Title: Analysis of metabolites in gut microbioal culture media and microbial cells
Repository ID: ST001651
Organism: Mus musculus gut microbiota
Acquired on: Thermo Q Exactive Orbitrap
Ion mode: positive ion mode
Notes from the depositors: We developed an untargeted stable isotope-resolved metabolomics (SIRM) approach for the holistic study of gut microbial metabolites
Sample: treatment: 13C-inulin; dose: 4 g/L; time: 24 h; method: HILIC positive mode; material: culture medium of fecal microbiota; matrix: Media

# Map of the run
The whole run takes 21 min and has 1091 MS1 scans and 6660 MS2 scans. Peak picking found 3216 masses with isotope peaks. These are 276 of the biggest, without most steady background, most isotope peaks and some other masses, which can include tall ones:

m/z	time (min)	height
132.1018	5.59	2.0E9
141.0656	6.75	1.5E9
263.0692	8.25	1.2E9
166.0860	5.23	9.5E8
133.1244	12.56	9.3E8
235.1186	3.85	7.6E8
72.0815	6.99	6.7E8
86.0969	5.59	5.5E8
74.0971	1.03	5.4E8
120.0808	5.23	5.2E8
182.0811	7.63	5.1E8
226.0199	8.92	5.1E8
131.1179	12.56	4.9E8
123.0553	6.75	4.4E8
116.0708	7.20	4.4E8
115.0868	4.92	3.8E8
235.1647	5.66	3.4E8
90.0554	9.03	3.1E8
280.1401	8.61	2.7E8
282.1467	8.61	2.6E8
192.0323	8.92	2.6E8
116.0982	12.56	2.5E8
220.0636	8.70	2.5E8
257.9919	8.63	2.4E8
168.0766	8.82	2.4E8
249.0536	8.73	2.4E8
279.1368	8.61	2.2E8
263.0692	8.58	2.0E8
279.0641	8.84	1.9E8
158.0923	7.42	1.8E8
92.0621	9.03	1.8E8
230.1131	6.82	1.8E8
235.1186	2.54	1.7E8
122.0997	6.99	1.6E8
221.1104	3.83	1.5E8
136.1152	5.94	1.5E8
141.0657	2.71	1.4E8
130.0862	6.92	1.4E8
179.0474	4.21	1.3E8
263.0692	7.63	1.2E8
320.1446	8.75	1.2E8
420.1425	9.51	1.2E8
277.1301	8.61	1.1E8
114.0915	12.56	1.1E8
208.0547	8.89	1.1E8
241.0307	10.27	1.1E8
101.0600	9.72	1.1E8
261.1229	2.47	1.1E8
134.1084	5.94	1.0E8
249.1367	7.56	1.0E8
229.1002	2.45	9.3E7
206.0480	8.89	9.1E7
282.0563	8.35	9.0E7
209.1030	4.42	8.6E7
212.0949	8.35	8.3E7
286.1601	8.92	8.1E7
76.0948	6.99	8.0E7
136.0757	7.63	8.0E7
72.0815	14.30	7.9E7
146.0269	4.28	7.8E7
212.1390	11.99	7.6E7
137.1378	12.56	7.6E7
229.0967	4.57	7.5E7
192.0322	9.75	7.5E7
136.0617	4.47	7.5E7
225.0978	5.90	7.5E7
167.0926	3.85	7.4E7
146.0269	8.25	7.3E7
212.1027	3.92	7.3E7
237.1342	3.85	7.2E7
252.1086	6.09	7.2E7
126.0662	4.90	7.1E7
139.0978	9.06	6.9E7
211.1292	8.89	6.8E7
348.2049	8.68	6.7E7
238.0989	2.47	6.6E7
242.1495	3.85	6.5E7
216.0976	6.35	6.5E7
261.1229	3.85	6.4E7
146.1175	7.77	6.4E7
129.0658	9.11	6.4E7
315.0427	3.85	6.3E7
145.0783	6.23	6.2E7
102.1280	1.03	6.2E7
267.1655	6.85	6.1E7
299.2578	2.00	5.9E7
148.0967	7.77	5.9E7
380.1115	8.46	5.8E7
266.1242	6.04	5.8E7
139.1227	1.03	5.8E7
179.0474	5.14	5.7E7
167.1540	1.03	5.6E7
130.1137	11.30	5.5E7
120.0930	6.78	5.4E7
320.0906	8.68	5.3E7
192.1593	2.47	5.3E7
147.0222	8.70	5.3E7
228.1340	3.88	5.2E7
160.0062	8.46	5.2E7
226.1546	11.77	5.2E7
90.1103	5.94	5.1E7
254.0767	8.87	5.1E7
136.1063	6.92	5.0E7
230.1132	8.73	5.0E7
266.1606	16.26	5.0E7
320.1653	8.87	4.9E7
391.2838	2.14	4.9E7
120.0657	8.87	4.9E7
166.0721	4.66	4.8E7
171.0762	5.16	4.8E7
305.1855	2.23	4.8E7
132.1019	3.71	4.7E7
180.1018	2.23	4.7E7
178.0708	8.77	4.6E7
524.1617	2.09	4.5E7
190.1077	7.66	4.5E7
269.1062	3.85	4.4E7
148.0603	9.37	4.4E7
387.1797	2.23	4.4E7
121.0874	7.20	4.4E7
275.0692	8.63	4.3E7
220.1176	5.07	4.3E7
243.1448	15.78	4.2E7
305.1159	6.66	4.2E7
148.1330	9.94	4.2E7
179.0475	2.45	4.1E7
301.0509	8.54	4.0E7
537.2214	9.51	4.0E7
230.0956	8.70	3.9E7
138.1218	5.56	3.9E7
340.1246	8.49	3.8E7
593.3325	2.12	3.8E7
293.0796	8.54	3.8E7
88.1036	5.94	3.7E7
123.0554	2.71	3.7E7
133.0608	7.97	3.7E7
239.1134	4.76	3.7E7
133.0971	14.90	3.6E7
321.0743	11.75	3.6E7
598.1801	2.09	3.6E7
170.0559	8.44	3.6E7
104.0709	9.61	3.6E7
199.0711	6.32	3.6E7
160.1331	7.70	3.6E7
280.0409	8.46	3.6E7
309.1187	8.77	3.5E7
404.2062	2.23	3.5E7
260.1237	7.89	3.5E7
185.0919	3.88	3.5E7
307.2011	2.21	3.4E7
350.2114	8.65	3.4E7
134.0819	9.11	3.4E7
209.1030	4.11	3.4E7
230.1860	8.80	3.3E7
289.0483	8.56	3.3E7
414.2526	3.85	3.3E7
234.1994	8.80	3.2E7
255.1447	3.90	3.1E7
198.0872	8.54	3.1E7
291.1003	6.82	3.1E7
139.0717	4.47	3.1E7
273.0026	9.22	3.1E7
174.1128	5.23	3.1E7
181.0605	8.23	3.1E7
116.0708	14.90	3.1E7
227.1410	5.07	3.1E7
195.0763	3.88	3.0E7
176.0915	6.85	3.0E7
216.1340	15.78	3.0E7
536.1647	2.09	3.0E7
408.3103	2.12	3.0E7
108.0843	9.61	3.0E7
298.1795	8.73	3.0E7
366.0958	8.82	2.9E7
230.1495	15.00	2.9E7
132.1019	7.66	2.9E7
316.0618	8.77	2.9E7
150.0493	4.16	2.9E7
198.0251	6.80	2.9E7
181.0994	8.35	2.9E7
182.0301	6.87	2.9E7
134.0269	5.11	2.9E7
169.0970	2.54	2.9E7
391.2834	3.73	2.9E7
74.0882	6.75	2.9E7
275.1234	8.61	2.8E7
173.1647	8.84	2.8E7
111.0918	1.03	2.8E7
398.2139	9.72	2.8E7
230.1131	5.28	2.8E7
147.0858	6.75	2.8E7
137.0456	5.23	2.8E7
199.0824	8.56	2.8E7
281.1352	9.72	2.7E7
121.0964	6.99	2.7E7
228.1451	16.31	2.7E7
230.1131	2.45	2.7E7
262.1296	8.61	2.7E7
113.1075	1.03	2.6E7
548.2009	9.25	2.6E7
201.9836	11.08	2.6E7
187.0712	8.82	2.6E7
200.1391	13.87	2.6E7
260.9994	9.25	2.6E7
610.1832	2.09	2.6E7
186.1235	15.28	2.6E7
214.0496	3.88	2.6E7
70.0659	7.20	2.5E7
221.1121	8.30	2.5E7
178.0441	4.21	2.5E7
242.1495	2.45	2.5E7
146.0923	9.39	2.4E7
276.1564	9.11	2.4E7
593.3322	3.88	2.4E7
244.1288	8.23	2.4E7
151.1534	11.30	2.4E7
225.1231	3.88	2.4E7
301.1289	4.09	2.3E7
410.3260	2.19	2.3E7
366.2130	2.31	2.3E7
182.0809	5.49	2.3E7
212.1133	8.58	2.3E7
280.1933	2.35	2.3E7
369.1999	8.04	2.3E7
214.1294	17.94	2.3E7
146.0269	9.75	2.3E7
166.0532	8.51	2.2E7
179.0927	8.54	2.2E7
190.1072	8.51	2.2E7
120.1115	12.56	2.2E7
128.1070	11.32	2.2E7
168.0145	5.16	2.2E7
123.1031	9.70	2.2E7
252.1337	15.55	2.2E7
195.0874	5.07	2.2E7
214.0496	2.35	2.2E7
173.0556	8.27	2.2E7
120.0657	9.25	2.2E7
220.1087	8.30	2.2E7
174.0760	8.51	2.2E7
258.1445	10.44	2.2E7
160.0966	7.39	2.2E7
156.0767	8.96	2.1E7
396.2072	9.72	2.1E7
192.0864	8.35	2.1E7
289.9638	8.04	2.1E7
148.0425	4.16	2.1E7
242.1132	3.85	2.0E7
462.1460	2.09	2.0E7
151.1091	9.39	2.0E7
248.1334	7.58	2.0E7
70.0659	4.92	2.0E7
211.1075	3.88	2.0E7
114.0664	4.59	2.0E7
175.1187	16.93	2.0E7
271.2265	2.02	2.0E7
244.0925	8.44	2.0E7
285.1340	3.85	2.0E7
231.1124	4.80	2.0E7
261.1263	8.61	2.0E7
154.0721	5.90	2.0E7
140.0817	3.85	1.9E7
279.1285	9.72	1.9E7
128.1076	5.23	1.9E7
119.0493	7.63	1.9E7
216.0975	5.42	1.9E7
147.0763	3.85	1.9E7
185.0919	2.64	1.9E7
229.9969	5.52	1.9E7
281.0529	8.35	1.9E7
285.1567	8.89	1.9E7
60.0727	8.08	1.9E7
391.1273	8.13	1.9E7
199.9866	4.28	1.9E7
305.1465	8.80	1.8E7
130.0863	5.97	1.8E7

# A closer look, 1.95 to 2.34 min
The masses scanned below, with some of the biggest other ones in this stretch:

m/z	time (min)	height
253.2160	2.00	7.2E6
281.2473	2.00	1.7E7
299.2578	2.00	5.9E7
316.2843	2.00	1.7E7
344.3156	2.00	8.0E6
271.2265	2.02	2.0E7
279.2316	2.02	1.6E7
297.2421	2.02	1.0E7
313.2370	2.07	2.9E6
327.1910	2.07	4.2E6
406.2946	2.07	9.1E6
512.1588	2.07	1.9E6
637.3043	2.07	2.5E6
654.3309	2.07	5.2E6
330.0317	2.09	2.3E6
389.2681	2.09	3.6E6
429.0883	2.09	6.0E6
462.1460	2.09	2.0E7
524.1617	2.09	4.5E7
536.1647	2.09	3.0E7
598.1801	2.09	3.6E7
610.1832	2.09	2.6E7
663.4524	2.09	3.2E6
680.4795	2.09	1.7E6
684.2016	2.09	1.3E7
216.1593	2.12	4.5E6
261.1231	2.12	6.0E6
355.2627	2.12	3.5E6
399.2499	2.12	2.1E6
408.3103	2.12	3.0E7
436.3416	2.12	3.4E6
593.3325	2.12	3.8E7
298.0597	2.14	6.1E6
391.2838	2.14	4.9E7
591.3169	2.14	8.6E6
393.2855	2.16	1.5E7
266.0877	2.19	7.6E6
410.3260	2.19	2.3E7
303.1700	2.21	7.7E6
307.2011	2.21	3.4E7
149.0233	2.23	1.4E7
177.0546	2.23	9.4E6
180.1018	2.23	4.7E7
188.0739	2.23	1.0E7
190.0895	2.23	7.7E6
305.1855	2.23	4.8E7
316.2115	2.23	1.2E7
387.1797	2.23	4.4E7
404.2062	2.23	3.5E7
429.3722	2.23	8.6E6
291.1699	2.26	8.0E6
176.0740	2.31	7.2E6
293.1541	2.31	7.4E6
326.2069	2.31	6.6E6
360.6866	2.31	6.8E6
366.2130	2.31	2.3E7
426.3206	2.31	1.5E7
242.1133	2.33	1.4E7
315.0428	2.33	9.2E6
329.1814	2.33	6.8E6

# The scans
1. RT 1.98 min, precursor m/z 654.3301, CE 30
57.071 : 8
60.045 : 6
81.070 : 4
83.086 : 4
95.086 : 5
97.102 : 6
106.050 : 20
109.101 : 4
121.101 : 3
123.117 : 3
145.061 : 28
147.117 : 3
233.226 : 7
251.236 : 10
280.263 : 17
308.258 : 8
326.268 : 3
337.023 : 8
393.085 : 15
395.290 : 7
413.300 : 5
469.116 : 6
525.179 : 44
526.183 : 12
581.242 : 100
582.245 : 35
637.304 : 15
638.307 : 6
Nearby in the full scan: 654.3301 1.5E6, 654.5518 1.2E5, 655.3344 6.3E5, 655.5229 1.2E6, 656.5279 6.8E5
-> Tentative composition C33H54NO8P2+. The call may need more than this one scan.
Fragment ions: m/z 637.304 C33H51O8P2+ (NH3 lost); m/z 581.242 C29H43O8P2+ (C4H11N lost); m/z 525.179 C25H35O8P2+; m/z 469.116 C21H27O8P2+; m/z 393.085 C15H23O8P2+; m/z 337.023 C11H15O8P2+; m/z 308.258 C19H34NO2+; m/z 280.263 C18H34NO+; m/z 251.236 C17H31O+; m/z 233.226 C17H29+; m/z 97.102 C7H13+; m/z 95.086 C7H11+; m/z 83.086 C6H11+; m/z 81.070 C6H9+; m/z 57.071 C4H9+

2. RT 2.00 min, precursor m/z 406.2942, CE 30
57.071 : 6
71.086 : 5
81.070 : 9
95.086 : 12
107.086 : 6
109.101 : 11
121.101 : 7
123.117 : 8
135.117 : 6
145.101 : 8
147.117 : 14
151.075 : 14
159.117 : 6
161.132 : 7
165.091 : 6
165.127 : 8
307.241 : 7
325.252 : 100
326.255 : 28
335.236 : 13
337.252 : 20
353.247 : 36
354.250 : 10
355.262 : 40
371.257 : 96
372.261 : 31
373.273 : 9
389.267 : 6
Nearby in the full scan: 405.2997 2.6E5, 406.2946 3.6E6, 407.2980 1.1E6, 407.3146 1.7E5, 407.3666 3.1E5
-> Composition C24H40NO4+; not identified further. Class: Steroids and steroid derivatives.
Fragment ions: m/z 371.257 C24H35O3+ (H2O + NH3 lost); m/z 353.247 C24H33O2+ (2 H2O + NH3 lost); m/z 335.236 C24H31O+; m/z 325.252 C23H33O+; m/z 307.241 C23H31+; m/z 165.127 C11H17O+; m/z 165.091 C10H13O2+; m/z 161.132 C12H17+; m/z 159.117 C12H15+; m/z 151.075 C9H11O2+; m/z 147.117 C11H15+; m/z 145.101 C11H13+; m/z 135.117 C10H15+; m/z 123.117 C9H15+; m/z 121.101 C9H13+; m/z 109.101 C8H13+; m/z 107.086 C8H11+; m/z 95.086 C7H11+; m/z 81.070 C6H9+; m/z 71.086 C5H11+; m/z 57.071 C4H9+

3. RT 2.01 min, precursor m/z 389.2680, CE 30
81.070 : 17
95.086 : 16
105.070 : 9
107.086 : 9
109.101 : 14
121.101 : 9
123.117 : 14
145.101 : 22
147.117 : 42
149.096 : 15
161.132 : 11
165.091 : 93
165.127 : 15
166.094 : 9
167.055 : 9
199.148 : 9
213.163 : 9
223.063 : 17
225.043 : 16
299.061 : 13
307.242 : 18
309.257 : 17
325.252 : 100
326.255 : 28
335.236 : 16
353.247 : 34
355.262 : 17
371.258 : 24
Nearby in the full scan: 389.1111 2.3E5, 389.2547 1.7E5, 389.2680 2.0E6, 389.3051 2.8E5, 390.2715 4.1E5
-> Composition C24H37O4+; not identified further.
Fragment ions: m/z 371.258 C24H35O3+ (H2O lost); m/z 353.247 C24H33O2+ (2 H2O lost); m/z 335.236 C24H31O+ (3 H2O lost); m/z 325.252 C23H33O+ (CH2O2 + H2O lost); m/z 309.257 C23H33+ (CH4O4 lost); m/z 307.242 C23H31+; m/z 213.163 C16H21+; m/z 199.148 C15H19+; m/z 165.127 C11H17O+; m/z 165.091 C10H13O2+; m/z 161.132 C12H17+; m/z 149.096 C10H13O+; m/z 147.117 C11H15+; m/z 145.101 C11H13+; m/z 123.117 C9H15+; m/z 121.101 C9H13+; m/z 109.101 C8H13+; m/z 107.086 C8H11+; m/z 105.070 C8H9+; m/z 95.086 C7H11+; m/z 81.070 C6H9+

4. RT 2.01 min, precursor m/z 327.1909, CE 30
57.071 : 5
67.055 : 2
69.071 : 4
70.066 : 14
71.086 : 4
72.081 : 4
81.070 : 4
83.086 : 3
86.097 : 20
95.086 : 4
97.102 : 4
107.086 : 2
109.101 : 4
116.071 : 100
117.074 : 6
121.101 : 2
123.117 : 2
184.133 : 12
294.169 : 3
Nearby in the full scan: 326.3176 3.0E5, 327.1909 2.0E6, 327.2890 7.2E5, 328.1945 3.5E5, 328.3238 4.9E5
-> Ion C16H27N2O5+, likely [M+H]+ of C16H26N2O5; structure open. Class: Carboxylic acids and derivatives.
Fragment ions: m/z 184.133 C10H18NO2+; m/z 116.071 C5H10NO2+; m/z 95.086 C7H11+; m/z 86.097 C5H12N+; m/z 81.070 C6H9+; m/z 72.081 C4H10N+; m/z 71.086 C5H11+; m/z 70.066 C4H8N+; m/z 69.071 C5H9+; m/z 57.071 C4H9+

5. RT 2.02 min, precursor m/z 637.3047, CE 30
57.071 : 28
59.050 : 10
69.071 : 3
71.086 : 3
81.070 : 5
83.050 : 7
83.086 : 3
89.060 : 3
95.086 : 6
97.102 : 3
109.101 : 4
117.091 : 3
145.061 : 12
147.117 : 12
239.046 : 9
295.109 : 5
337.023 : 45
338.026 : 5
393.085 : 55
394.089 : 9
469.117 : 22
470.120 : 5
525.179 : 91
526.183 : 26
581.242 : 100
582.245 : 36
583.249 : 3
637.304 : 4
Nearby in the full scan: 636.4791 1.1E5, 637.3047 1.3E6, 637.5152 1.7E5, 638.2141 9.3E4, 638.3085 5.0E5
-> Elutes with scan 1, which has this ion among its fragments, so it may be a piece formed before the scan. Without that clue: Tentative composition C33H51O8P2+.
Candidates for C33H50O8P2 [M+H]+, with the chance of each: CC(C)(C)c1ccc(OP2(=O)OCC3(CO2)COP(=O)(Oc2ccc(C(C)(C)C)cc2C(C)(C)C)OC3)c(C(C)(C)C)c1: 47%; none of these: 53%
Fragment ions: m/z 637.304 C33H51O8P2+ (precursor); m/z 581.242 C29H43O8P2+ (C4H8 lost); m/z 525.179 C25H35O8P2+; m/z 469.117 C21H27O8P2+; m/z 393.085 C15H23O8P2+; m/z 337.023 C11H15O8P2+; m/z 295.109 C15H20O4P+; m/z 239.046 C11H12O4P+; m/z 147.117 C11H15+; m/z 109.101 C8H13+; m/z 95.086 C7H11+; m/z 83.050 C5H7O+; m/z 81.070 C6H9+; m/z 59.050 C3H7O+; m/z 57.071 C4H9+

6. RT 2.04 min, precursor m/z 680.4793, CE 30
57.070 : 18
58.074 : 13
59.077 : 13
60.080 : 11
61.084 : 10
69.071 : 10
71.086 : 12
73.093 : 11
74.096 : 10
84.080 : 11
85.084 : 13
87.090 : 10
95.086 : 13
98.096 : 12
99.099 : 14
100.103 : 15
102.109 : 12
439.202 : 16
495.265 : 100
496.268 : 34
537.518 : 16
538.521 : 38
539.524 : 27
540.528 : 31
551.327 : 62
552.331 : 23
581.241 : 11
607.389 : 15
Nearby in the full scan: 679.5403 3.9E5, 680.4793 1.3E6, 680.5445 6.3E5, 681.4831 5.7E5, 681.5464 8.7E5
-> Composition C42H67NO4P+; not identified further. This ion alone may not settle the call.

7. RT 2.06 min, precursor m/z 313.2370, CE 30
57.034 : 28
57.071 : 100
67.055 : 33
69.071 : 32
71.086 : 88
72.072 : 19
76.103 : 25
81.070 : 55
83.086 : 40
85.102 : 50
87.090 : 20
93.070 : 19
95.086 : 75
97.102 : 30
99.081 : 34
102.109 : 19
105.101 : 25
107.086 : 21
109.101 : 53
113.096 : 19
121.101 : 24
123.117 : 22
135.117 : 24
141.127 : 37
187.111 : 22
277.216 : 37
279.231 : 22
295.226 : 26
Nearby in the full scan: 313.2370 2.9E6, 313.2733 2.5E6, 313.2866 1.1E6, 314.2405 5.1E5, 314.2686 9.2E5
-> Composition C18H33O4+; not identified further.
Fragment ions: m/z 295.226 C18H31O3+ (H2O lost); m/z 277.216 C18H29O2+ (2 H2O lost); m/z 141.127 C9H17O+; m/z 135.117 C10H15+; m/z 123.117 C9H15+; m/z 121.101 C9H13+; m/z 113.096 C7H13O+; m/z 109.101 C8H13+; m/z 107.086 C8H11+; m/z 99.081 C6H11O+; m/z 97.102 C7H13+; m/z 95.086 C7H11+; m/z 93.070 C7H9+; m/z 85.102 C6H13+; m/z 83.086 C6H11+; m/z 81.070 C6H9+; m/z 71.086 C5H11+; m/z 69.071 C5H9+; m/z 67.055 C5H7+; m/z 57.071 C4H9+; m/z 57.034 C3H5O+

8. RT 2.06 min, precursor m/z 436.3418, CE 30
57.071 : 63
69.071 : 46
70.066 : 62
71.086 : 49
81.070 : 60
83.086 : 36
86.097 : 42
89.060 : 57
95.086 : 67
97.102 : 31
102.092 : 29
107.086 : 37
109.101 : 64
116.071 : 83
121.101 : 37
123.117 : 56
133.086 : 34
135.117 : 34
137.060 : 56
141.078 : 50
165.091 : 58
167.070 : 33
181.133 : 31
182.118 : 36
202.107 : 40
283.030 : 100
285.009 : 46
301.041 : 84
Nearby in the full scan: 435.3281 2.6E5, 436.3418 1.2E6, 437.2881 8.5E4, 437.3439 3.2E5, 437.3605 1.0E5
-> Tentative composition C26H46NO4+.
Fragment ions: m/z 202.107 C9H16NO4+; m/z 182.118 C10H16NO2+; m/z 167.070 C9H11O3+; m/z 165.091 C10H13O2+; m/z 137.060 C8H9O2+; m/z 135.117 C10H15+; m/z 123.117 C9H15+; m/z 121.101 C9H13+; m/z 109.101 C8H13+; m/z 107.086 C8H11+; m/z 97.102 C7H13+; m/z 95.086 C7H11+; m/z 83.086 C6H11+; m/z 81.070 C6H9+; m/z 71.086 C5H11+; m/z 69.071 C5H9+; m/z 57.071 C4H9+

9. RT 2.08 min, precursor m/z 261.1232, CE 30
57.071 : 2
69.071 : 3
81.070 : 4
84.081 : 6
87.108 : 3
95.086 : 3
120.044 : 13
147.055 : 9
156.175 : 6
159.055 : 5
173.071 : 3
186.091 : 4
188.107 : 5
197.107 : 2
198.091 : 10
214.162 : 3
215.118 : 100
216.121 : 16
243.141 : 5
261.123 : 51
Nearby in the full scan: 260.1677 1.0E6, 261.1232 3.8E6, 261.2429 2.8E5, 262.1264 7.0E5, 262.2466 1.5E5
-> Ion C14H17N2O3+, likely [M+H]+ of C14H16N2O3; structure open.
Candidates for C14H16N2O3 [M+H]+, with the chance of each: 4-methyl-2-[(3-oxoisoindol-1-ylidene)amino]pentanoic acid, CC(C)CC(N=C1NC(=O)c2ccccc21)C(=O)O: 11%; none of these: 89%
Fragment ions: m/z 261.123 C14H17N2O3+ (precursor); m/z 215.118 C13H15N2O+ (CH2O2 lost); m/z 198.091 C13H12NO+ (CH5NO2 lost); m/z 188.107 C12H14NO+ (C2H3NO2 lost); m/z 159.055 C9H7N2O+; m/z 147.055 C8H7N2O+; m/z 120.044 C7H6NO+; m/z 84.081 C5H10N+

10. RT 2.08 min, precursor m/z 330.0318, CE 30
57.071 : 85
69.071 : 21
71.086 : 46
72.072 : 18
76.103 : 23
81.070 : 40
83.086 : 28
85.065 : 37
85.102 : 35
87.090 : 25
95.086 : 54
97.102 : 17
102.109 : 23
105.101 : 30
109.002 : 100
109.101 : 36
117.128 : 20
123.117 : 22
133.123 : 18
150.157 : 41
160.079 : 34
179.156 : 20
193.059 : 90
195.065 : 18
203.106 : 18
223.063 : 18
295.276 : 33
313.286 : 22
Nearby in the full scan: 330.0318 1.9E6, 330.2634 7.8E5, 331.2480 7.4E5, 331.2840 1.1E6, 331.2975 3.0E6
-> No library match. Formula: undetermined. Small ions: 123.117 C9H15+, 117.128 C7H17O+, 109.101 C8H13+, 97.102 C7H13+, 95.086 C7H11+, 85.102 C6H13+, 85.065 C5H9O+, 83.086 C6H11+, 81.070 C6H9+, 71.086 C5H11+, 69.071 C5H9+. The spectrum may be mixed.

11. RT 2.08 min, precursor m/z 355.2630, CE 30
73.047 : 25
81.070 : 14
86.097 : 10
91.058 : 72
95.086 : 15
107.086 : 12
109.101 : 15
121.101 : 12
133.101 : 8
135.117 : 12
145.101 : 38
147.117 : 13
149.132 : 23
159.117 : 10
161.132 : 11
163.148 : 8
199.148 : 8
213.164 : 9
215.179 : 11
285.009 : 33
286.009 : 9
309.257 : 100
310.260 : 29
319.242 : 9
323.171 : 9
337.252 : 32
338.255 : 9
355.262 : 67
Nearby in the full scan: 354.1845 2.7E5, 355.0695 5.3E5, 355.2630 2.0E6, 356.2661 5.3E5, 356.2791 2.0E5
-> [M+H-2H2O]+ of C24H38O4; best candidate, uncertain: 12-Ketolithocholic acid, CC(CCC(=O)O)C1CCC2C3CCC4CC(O)CCC4(C)C3CC(=O)C12C. Class: Steroids and steroid derivatives.
Candidates for C24H38O4 [M+H-2H2O]+, with the chance of each: 12-Ketolithocholic acid, CC(CCC(=O)O)C1CCC2C3CCC4CC(O)CCC4(C)C3CC(=O)C12C: 67%; none of these: 33%
Fragment ions: m/z 355.262 C24H35O2+ (precursor); m/z 337.252 C24H33O+ (H2O lost); m/z 319.242 C24H31+ (2 H2O lost); m/z 309.257 C23H33+ (CH2O2 lost); m/z 213.164 C16H21+; m/z 199.148 C15H19+; m/z 163.148 C12H19+; m/z 161.132 C12H17+; m/z 159.117 C12H15+; m/z 149.132 C11H17+; m/z 147.117 C11H15+; m/z 145.101 C11H13+; m/z 135.117 C10H15+; m/z 133.101 C10H13+; m/z 121.101 C9H13+; m/z 109.101 C8H13+; m/z 107.086 C8H11+; m/z 95.086 C7H11+; m/z 81.070 C6H9+

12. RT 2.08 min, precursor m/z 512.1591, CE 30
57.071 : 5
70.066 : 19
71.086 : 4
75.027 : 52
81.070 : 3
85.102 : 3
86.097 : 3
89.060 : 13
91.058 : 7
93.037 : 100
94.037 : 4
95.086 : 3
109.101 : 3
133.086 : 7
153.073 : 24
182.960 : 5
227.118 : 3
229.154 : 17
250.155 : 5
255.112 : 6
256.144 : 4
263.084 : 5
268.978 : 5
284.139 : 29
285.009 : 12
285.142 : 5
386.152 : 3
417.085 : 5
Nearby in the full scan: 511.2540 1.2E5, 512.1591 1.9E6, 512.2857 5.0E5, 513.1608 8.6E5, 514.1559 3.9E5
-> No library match. Formula: undetermined. Small ions: 133.086 C6H13O3+, 89.060 C4H9O2+, 70.066 C4H8N+. Commonly read as 70.066 (proline immonium), though other structures fit.

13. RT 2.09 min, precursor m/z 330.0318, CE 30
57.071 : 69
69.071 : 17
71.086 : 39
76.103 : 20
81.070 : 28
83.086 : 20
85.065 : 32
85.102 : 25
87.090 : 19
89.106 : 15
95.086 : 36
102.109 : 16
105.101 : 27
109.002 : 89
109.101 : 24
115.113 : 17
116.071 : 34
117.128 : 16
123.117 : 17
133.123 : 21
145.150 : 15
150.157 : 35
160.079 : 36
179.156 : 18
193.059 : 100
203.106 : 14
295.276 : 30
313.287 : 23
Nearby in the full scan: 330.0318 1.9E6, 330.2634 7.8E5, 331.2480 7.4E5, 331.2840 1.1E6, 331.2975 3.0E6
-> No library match. Formula: undetermined. Small ions: 123.117 C9H15+, 117.128 C7H17O+, 116.071 C5H10NO2+, 109.101 C8H13+, 95.086 C7H11+, 85.102 C6H13+, 85.065 C5H9O+, 83.086 C6H11+, 81.070 C6H9+, 71.086 C5H11+, 69.071 C5H9+. The spectrum may be mixed.

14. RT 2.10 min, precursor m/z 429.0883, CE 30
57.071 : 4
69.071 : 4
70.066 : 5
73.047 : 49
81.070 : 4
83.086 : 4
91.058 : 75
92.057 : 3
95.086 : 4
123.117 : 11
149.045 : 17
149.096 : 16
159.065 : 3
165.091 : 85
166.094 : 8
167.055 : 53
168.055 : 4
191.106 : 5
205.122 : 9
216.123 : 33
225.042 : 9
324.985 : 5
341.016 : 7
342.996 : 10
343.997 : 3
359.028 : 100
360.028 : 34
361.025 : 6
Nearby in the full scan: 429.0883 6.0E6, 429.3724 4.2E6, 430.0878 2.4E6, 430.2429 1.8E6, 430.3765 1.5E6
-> Likely siloxane background ion.

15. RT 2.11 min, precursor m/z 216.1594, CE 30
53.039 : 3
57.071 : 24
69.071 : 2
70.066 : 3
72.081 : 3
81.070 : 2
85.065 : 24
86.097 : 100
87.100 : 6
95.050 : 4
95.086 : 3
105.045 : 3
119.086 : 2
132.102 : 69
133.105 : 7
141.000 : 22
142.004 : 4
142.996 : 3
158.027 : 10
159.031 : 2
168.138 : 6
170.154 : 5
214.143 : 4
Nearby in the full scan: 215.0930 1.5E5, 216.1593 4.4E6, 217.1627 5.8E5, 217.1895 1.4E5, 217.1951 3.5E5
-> Ion C11H22NO3+, likely [M+H]+ of C11H21NO3; structure open. Class: Carboxylic acids and derivatives.
Fragment ions: m/z 170.154 C10H20NO+ (CH2O2 lost); m/z 168.138 C10H18NO+ (CH4O2 lost); m/z 132.102 C6H14NO2+ (C5H8O lost); m/z 86.097 C5H12N+; m/z 85.065 C5H9O+; m/z 57.071 C4H9+

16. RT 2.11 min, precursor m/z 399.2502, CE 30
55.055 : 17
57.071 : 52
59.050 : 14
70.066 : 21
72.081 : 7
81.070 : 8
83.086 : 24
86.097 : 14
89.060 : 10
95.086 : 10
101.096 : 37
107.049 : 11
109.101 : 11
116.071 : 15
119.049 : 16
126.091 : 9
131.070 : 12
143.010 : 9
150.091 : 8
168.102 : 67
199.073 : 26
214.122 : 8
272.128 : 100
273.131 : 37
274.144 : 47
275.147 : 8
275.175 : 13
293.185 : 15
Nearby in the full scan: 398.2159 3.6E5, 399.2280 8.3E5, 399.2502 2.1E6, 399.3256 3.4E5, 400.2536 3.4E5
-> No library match. Formula: undetermined. Small ions: 131.070 C6H11O3+, 126.091 C7H12NO+, 116.071 C5H10NO2+, 109.101 C8H13+, 107.049 C7H7O+, 101.096 C6H13O+, 95.086 C7H11+, 89.060 C4H9O2+, 86.097 C5H12N+, 83.086 C6H11+, 81.070 C6H9+, 72.081 C4H10N+, 70.066 C4H8N+. Commonly read as 70.066 (proline immonium), though other structures fit.

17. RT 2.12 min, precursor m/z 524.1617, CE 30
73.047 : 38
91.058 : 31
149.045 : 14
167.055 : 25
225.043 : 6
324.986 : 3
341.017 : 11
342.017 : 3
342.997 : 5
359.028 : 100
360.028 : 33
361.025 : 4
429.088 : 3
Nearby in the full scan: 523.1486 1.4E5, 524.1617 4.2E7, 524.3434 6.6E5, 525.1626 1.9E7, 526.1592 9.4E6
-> Likely siloxane background ion.

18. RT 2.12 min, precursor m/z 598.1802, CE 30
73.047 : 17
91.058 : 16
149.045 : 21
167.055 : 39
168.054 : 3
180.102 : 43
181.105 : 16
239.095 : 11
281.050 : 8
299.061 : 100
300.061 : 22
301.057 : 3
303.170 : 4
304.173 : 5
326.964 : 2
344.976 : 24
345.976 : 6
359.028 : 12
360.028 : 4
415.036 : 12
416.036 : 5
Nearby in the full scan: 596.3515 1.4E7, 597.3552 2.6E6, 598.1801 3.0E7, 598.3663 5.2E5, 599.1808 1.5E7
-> Likely siloxane background ion.

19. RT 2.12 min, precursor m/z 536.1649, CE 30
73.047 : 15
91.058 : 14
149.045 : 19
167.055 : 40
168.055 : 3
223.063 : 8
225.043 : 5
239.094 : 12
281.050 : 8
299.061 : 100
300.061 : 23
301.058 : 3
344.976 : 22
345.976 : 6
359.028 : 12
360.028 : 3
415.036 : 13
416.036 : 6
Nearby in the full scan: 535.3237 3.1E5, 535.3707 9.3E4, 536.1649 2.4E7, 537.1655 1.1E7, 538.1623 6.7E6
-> Likely siloxane background ion.

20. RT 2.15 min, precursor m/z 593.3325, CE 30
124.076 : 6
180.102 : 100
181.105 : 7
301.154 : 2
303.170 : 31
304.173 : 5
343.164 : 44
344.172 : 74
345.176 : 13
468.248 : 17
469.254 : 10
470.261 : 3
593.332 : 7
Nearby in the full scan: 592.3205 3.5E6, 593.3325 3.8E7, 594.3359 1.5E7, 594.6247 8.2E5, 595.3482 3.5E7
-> [M+H]+ of C33H44N4O6; a weak lead is Urobilinogen, CCC1=C(C)C(Cc2[nH]c(Cc3[nH]c(CC4NC(=O)C(C)=C4CC)c(C)c3CCC(=O)O)c(CCC(=O)O)c2C)NC1=O or something close to it. Class: Tetrapyrroles and derivatives.
Candidates for C33H44N4O6 [M+H]+, with the chance of each: Urobilinogen, CCC1=C(C)C(Cc2[nH]c(Cc3[nH]c(CC4NC(=O)C(C)=C4CC)c(C)c3CCC(=O)O)c(CCC(=O)O)c2C)NC1=O: 37%; CCC1=C(C)C(Cc2[nH]c(Cc3[nH]c(CC4NC(=O)C(CC)=C4C)c(C)c3CCC(=O)O)c(CCC(=O)O)c2C)NC1=O: 6%; none of these: 57%
Fragment ions: m/z 593.332 C33H45N4O6+ (precursor); m/z 468.248 C26H34N3O5+; m/z 343.164 C19H23N2O4+; m/z 303.170 C17H23N2O3+; m/z 180.102 C10H14NO2+; m/z 124.076 C7H10NO+

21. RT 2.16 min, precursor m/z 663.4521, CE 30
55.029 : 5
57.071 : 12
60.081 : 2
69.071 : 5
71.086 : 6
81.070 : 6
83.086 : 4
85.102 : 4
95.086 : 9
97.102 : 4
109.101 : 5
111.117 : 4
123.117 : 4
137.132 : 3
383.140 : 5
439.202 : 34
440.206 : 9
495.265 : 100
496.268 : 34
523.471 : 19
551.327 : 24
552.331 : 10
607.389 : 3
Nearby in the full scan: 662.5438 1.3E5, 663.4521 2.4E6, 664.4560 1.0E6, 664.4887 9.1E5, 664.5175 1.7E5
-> Likely Tris(2,4-di-tert-butylphenyl)phosphate, CC(C)(C)c1ccc(OP(=O)(Oc2ccc(C(C)(C)C)cc2C(C)(C)C)Oc2ccc(C(C)(C)C)cc2C(C)(C)C)c(C(C)(C)C)c1 (C42H63O4P, [M+H]+). Class: Organic phosphoric acids and derivatives.
Candidates for C42H63O4P [M+H]+, with the chance of each: Tris(2,4-di-tert-butylphenyl)phosphate, CC(C)(C)c1ccc(OP(=O)(Oc2ccc(C(C)(C)C)cc2C(C)(C)C)Oc2ccc(C(C)(C)C)cc2C(C)(C)C)c(C(C)(C)C)c1: 79%; none of these: 21%
Fragment ions: m/z 551.327 C34H48O4P+; m/z 495.265 C30H40O4P+; m/z 439.202 C26H32O4P+; m/z 383.140 C22H24O4P+; m/z 123.117 C9H15+; m/z 111.117 C8H15+; m/z 109.101 C8H13+; m/z 97.102 C7H13+; m/z 95.086 C7H11+; m/z 83.086 C6H11+; m/z 81.070 C6H9+; m/z 71.086 C5H11+; m/z 69.071 C5H9+; m/z 57.071 C4H9+ (piece *C(C)(C)C)

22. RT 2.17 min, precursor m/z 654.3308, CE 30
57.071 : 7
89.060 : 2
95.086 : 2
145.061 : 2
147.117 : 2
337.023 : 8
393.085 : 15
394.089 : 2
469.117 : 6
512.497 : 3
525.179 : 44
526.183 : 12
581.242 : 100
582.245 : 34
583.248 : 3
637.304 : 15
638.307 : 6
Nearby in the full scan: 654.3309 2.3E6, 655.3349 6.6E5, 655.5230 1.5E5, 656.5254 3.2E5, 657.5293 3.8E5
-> Tentative composition C33H54NO8P2+. The call may need more than this one scan.
Candidates for C33H50O8P2 [M+NH4]+, with the chance of each: CC(C)(C)c1ccc(OP2(=O)OCC3(CO2)COP(=O)(Oc2ccc(C(C)(C)C)cc2C(C)(C)C)OC3)c(C(C)(C)C)c1: 30%; none of these: 70%
Fragment ions: m/z 637.304 C33H51O8P2+ (NH3 lost); m/z 581.242 C29H43O8P2+ (C4H11N lost); m/z 525.179 C25H35O8P2+; m/z 469.117 C21H27O8P2+; m/z 393.085 C15H23O8P2+; m/z 337.023 C11H15O8P2+; m/z 57.071 C4H9+

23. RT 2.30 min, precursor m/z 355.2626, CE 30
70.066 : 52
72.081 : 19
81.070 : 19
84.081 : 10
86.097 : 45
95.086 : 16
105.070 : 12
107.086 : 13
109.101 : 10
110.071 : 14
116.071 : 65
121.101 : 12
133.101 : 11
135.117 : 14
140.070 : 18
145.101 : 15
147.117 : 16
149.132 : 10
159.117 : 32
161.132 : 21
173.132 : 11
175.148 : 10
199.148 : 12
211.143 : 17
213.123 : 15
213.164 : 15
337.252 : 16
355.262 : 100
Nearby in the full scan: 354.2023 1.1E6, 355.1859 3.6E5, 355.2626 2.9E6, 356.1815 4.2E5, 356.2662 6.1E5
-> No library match. Formula: undetermined. Precursor loses H2O to 337.252. Small ions: 173.132 C13H17+, 161.132 C12H17+, 159.117 C12H15+, 149.132 C11H17+, 147.117 C11H15+, 145.101 C11H13+, 140.070 C7H10NO2+, 135.117 C10H15+, 133.101 C10H13+, 121.101 C9H13+, 116.071 C5H10NO2+, 110.071 C5H8N3+, 109.101 C8H13+, 107.086 C8H11+, 105.070 C8H9+, 95.086 C7H11+, 86.097 C5H12N+, 84.081 C5H10N+, 81.070 C6H9+, 72.081 C4H10N+, 70.066 C4H8N+. Commonly read as 110.071 (histidine immonium), 86.097 (leucine or isoleucine immonium), 84.081 (lysine or pipecolate immonium), though other structures fit.

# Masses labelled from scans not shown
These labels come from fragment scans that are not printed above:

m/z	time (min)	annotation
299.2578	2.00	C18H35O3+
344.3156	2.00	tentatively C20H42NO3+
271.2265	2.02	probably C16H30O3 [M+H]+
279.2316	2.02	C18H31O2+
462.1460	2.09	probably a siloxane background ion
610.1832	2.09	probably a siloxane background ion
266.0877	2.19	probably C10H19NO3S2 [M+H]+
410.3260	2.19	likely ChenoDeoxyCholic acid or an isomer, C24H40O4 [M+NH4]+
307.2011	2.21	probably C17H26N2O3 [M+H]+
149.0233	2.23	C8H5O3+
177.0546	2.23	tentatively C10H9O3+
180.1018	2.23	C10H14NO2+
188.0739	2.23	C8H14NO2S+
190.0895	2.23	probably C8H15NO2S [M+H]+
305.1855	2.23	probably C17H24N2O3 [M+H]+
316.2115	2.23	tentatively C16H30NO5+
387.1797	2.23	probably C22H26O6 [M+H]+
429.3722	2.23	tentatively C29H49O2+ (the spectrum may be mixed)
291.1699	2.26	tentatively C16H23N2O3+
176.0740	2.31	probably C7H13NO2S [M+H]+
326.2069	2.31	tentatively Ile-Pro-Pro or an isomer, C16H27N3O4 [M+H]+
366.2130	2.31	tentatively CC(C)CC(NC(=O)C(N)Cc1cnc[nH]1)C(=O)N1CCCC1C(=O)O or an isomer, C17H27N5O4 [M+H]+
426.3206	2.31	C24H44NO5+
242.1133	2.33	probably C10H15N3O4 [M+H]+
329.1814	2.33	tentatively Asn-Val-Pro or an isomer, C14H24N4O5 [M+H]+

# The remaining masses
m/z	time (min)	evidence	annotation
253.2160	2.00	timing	probably [M+H-H2O]+ of the molecule that gives 271.2265 (C16H30O3)
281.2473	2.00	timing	probably [M+H-H2O]+ of the molecule that gives 299.2578 (C18H34O3)
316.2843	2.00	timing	probably [M+NH4]+ of the molecule that gives 299.2578 (C18H34O3)
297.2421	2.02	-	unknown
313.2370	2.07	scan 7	C18H33O4+
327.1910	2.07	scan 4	probably C16H26N2O5 [M+H]+
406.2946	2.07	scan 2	C24H40NO4+
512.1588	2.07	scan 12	unknown
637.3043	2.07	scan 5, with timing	C33H51O8P2+, probably an in-source fragment of the molecule that gives 654.3309 (tentatively C33H54NO8P2+)
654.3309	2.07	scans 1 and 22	tentatively C33H54NO8P2+
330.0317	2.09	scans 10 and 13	unknown
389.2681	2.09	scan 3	C24H37O4+
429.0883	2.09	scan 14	probably a siloxane background ion
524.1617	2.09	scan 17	probably a siloxane background ion
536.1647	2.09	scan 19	probably a siloxane background ion
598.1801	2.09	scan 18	probably a siloxane background ion
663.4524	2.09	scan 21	likely Tris(2,4-di-tert-butylphenyl)phosphate, C42H63O4P [M+H]+, usually a lab contaminant
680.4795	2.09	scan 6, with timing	probably [M+NH4]+ of the molecule that gives 663.4524 (likely Tris(2,4-di-tert-butylphenyl)phosphate), usually a lab contaminant
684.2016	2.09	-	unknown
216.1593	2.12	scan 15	probably C11H21NO3 [M+H]+
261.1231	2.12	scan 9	probably C14H16N2O3 [M+H]+
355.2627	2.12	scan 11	tentatively 12-Ketolithocholic acid, C24H38O4 [M+H-2H2O]+
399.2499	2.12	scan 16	unknown
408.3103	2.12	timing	probably [M+NH4]+ of the molecule that gives 355.2627 (tentatively 12-Ketolithocholic acid)
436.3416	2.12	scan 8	tentatively C26H46NO4+
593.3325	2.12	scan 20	tentatively Urobilinogen or an isomer, C33H44N4O6 [M+H]+
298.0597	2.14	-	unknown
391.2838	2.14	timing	probably [M+H]+ of the molecule that gives 355.2627 (tentatively 12-Ketolithocholic acid)
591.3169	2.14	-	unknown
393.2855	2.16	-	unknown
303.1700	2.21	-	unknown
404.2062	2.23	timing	probably [M+NH4]+ of the molecule that gives 387.1797 (C22H26O6)
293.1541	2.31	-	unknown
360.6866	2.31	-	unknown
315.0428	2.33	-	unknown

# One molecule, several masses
- At 2.00 min, 3 masses probably come from one molecule, C18H34O3: 299.2578 [M+H]+, 316.2843 [M+NH4]+ and 281.2473 [M+H-H2O]+.
- At 2.02 min, 2 masses probably come from one molecule, C16H30O3: 271.2265 [M+H]+ and 253.2160 [M+H-H2O]+.
- At 2.09 min, 2 masses probably come from one molecule, likely Tris(2,4-di-tert-butylphenyl)phosphate (C42H63O4P), usually a lab contaminant: 663.4524 [M+H]+ and 680.4795 [M+NH4]+.
- At 2.12 min, 3 masses probably come from one molecule, tentatively 12-Ketolithocholic acid (C24H38O4): 355.2627 [M+H-2H2O]+, 391.2838 [M+H]+ and 408.3103 [M+NH4]+.
- At 2.23 min, 2 masses probably come from one molecule, C22H26O6: 387.1797 [M+H]+ and 404.2062 [M+NH4]+.